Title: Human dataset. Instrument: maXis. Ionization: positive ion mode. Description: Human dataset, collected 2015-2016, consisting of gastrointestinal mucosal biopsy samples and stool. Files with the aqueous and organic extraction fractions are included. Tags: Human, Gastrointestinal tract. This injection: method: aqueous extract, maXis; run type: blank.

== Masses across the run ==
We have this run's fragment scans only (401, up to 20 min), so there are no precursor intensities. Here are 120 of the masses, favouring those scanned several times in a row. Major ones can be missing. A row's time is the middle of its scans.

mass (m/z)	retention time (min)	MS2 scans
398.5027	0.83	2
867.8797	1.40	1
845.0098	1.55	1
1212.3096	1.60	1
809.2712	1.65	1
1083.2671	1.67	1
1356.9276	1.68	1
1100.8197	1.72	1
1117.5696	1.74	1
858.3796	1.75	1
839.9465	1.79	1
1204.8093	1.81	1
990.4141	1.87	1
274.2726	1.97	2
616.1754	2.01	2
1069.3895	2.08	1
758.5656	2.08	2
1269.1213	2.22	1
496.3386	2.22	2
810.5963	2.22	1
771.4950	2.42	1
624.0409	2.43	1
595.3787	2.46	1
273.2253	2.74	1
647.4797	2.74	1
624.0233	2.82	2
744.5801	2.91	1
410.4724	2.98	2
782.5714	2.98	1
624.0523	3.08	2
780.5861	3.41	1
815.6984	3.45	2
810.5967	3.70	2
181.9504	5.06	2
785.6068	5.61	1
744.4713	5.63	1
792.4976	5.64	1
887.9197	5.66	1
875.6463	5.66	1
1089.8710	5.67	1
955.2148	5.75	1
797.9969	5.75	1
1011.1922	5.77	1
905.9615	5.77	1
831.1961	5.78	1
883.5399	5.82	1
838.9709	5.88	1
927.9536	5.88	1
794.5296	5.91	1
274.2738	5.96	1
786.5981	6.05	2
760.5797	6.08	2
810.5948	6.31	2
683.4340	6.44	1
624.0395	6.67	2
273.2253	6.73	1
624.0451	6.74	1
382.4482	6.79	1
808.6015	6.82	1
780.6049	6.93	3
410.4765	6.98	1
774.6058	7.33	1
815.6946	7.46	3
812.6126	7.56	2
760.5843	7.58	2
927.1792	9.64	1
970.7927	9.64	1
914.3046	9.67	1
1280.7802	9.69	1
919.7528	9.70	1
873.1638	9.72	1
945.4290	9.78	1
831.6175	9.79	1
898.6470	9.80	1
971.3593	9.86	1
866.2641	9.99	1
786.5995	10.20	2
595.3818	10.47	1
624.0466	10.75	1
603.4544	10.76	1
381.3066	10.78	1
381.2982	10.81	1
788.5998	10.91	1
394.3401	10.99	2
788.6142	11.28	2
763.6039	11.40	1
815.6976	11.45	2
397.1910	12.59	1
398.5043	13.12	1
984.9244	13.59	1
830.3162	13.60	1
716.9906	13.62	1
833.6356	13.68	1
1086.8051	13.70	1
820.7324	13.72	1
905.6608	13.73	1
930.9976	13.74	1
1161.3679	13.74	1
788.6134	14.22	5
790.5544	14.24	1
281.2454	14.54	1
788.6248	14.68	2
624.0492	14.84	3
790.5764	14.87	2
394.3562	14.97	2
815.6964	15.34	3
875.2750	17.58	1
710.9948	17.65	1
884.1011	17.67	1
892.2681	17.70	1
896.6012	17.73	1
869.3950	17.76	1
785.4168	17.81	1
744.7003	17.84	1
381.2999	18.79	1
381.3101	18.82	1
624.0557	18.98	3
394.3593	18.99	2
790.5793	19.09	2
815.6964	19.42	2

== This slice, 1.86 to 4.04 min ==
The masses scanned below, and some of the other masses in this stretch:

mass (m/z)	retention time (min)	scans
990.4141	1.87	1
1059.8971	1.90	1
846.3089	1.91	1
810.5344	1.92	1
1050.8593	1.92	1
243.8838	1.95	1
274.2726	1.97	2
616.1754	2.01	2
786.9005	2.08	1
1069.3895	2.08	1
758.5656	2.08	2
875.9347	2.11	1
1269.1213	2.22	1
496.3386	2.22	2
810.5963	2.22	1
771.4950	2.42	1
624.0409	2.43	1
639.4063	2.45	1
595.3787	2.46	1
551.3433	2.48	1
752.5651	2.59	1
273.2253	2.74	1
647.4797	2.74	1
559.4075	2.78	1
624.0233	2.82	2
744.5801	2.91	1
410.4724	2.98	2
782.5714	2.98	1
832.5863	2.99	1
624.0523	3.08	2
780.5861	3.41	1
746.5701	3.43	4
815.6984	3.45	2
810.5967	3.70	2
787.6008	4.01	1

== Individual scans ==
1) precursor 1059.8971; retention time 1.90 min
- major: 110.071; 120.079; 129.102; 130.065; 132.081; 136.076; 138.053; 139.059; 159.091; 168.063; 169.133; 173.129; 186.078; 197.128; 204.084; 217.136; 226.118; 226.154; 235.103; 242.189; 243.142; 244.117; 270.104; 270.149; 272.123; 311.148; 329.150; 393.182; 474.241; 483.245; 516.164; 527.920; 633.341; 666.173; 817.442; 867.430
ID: By mass alone: 136.076 C8H10NO+, 132.081 C9H10N+, 130.065 C9H8N+. Often a marker: 136.076 (tyrosine immonium), 130.065 (indole methylene); isomers are possible. Formula: undetermined. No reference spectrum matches.

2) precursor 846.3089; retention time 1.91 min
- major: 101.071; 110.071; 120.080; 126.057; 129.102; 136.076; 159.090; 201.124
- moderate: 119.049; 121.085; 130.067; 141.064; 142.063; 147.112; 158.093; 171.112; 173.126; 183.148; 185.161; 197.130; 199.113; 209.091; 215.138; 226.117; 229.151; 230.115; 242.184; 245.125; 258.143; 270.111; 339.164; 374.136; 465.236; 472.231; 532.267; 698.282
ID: By mass alone: 101.071 C4H9N2O+. Formula: undetermined. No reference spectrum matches.

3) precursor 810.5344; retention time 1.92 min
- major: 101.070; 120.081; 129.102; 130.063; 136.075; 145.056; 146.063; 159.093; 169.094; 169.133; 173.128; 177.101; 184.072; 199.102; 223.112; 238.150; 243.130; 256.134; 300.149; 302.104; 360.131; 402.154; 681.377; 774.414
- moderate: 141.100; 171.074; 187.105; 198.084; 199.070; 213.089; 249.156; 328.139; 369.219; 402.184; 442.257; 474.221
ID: By mass alone: 101.070 C4H9N2O+. Formula: undetermined. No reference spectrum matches.

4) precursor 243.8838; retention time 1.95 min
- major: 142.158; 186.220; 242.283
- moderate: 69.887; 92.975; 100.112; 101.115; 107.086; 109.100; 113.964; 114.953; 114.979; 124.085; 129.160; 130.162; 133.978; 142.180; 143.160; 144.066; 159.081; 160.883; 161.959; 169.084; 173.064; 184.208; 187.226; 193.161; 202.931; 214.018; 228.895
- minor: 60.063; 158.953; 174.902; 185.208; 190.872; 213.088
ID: Formula: undetermined. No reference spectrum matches.

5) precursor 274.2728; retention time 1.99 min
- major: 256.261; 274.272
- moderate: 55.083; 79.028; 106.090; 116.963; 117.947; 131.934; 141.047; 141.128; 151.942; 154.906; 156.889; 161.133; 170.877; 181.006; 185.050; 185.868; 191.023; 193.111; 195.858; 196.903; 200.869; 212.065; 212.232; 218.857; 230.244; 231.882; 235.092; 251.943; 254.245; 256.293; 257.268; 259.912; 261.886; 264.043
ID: Best ion formula, uncertain: C16H36NO2+.

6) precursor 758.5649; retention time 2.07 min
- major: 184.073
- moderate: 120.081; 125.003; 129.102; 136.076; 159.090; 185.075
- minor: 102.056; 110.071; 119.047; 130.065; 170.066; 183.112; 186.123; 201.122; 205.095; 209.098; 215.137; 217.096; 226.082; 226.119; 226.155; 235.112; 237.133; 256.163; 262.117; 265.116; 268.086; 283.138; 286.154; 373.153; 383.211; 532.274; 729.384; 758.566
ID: phosphatidylcholine; PC 34:2; C42H80NO8P; [M+H]+.
Assigned peaks:
- 136.076 = C8H10NO+
- 184.073 = C5H15NO4P+
- 226.082 = C7H17NO5P+
- 226.119 = C8H21NO4P+
- 286.154 = C14H25NO3P+
- 758.566 = C42H81NO8P+ precursor

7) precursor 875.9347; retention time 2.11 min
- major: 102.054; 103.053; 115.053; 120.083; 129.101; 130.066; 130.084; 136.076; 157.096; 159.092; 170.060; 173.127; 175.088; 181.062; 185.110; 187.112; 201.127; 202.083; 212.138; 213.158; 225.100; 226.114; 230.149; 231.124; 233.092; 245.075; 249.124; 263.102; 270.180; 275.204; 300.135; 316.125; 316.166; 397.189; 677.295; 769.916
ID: By mass alone: 130.066 C9H8N+, 102.054 C4H8NO2+. Often a marker: 130.066 (indole methylene); isomers are possible. Formula: undetermined. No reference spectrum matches.

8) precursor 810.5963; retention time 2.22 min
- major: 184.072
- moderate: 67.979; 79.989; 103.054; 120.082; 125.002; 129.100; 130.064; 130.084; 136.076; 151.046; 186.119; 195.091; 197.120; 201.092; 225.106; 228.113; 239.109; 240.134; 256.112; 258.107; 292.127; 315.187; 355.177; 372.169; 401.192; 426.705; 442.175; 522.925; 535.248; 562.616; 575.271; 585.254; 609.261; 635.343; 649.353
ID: Lipid: PC 38:4 (C46H84NO8P, [M+H]+).
Assigned peaks:
- 103.054 = C8H7+
- 130.064 = C9H8N+
- 136.076 = C8H10NO+
- 184.072 = C5H15NO4P+
- 201.092 = C13H13O2+
- 240.134 = C9H23NO4P+
- 256.112 = C19H14N+
- 258.107 = C8H21NO6P+

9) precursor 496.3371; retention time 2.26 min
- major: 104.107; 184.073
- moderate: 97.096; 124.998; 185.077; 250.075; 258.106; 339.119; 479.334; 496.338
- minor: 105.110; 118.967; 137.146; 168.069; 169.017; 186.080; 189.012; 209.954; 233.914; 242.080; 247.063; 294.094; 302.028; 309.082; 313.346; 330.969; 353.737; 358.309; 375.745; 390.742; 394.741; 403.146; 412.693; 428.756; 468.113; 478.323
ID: lysophosphatidylcholine; LPC 16:0; C24H50NO7P; [M+H]+.
Assigned peaks:
- 104.107 = C5H14NO+
- 184.073 = C5H15NO4P+
- 313.346 = C21H45O+
- 496.338 = C24H51NO7P+ precursor

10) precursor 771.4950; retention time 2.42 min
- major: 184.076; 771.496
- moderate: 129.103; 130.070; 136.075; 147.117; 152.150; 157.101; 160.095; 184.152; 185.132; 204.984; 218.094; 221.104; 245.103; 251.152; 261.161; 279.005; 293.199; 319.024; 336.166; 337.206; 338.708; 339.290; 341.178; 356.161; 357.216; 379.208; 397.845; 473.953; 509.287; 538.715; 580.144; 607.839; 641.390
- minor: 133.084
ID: By mass alone: 157.101 C12H13+, 147.117 C11H15+. Formula: undetermined. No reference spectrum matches.

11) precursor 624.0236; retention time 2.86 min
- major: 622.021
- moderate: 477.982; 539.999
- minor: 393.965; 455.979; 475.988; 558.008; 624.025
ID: Reads as inorganic or metal-containing ion. This scan alone may not settle the call.

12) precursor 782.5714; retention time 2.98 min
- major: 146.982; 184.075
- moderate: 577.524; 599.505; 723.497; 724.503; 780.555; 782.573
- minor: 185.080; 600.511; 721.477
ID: Ion formula C42H82NNaO8P+; adduct and structure open. Likely class: Glycerophospholipids.
Assigned peaks:
- 184.075 = C12H10NO+
- 599.505 = C39H67O4+
- 723.497 = C39H73NaO8P+
- 782.573 = C42H82NNaO8P+ precursor

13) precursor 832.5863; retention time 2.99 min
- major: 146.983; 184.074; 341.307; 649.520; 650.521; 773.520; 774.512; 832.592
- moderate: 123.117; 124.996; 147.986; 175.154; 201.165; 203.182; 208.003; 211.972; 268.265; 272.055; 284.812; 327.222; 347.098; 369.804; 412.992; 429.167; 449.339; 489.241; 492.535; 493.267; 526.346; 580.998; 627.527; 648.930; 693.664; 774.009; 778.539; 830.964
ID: Probably PC 40:7, C48H82NO8P, as [M+H]+.
Assigned peaks:
- 123.117 = C9H15+
- 146.983 = C4H4O4P+
- 201.165 = C15H21+
- 268.265 = C17H34NO+
- 489.241 = C27H38O6P+
- 493.267 = C27H42O6P+
- 778.539 = C44H77NO8P+
- 832.592 = C48H83NO8P+ precursor

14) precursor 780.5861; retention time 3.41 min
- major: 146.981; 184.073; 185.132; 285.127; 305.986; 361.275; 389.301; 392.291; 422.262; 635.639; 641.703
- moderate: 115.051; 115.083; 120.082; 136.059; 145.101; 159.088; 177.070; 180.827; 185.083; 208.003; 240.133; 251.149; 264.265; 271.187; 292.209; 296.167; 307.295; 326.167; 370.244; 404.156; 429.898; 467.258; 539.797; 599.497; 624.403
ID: Best ion formula, uncertain: C45H83NO7P+.
Assigned peaks:
- 136.059 = C4H10NO4+
- 145.101 = C11H13+
- 177.070 = C14H9+
- 184.073 = C5H15NO4P+
- 185.132 = C14H17+
- 389.301 = C25H41O3+
- 467.258 = C25H40O6P+
- 624.403 = C34H59NO7P+

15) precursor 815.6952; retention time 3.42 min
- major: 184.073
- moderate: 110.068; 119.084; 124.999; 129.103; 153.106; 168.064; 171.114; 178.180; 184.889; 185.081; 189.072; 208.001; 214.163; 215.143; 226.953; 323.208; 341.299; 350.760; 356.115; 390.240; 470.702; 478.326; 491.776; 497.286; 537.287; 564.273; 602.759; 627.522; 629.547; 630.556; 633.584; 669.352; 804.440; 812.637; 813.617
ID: Level 3: SM 42:1;O2 | C47H95N2O6P | [M+H]+.
Assigned peaks:
- 119.084 = C9H11+
- 124.999 = C2H6O4P+
- 168.064 = C8H10NO3+
- 184.073 = C5H15NO4P+
- 215.143 = C15H19O+
- 478.326 = C24H49NO6P+
- 627.522 = C36H72N2O4P+
- 630.556 = C37H77NO4P+

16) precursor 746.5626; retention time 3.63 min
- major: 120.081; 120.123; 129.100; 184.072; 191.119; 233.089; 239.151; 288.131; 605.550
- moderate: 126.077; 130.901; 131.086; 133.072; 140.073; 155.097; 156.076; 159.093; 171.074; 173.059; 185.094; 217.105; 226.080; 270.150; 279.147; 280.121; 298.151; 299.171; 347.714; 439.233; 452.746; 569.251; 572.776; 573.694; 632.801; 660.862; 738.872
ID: By mass alone: 131.086 C10H11+. Formula: undetermined. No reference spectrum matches.

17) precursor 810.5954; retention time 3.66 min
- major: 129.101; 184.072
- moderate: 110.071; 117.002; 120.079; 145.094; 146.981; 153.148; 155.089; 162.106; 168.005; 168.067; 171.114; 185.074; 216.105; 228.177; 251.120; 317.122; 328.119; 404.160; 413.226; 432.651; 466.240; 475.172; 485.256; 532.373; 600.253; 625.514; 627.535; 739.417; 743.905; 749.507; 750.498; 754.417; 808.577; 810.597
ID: Probably PC 38:4, C46H84NO8P, as [M+H]+.

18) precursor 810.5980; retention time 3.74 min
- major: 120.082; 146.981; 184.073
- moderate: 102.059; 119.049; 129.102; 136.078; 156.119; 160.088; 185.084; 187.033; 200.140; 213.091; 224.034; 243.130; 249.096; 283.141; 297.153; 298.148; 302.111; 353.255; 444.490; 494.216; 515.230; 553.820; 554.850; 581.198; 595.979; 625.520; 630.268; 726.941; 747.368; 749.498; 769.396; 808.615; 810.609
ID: Probably PC 38:4, C46H84NO8P, as [M+H]+.

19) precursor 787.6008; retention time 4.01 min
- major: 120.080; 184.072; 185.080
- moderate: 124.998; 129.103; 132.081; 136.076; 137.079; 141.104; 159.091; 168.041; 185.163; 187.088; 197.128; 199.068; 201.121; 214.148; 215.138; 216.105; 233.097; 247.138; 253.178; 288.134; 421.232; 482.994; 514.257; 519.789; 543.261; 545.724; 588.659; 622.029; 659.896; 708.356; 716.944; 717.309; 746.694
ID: By mass alone: 136.076 C8H10NO+, 132.081 C9H10N+. Formula: undetermined. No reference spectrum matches.

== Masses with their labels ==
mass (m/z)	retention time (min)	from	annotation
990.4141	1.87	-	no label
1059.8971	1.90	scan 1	no label
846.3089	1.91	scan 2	no label
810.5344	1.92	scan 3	no label
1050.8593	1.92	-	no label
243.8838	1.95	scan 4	no label
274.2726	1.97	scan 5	tentatively C16H36NO2+
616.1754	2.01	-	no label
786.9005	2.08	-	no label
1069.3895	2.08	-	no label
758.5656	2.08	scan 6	PC 34:2, C42H80NO8P [M+H]+
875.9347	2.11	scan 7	no label
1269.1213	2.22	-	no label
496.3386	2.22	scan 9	LPC 16:0, C24H50NO7P [M+H]+
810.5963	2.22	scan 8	PC 38:4, C46H84NO8P [M+H]+
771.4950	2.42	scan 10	no label
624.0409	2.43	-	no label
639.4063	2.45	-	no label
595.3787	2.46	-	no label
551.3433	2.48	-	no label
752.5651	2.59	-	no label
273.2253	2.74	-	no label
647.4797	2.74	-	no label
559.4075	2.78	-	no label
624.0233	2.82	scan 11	probably an inorganic or metal-containing ion
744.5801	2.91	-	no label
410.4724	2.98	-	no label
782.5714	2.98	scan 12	C42H82NNaO8P+
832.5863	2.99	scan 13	likely PC 40:7, C48H82NO8P [M+H]+
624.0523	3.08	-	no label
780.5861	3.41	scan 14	tentatively C45H83NO7P+
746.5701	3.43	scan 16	no label
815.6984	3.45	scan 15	SM 42:1;O2, C47H95N2O6P [M+H]+
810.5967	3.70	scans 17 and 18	likely PC 38:4, C46H84NO8P [M+H]+
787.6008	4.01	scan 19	no label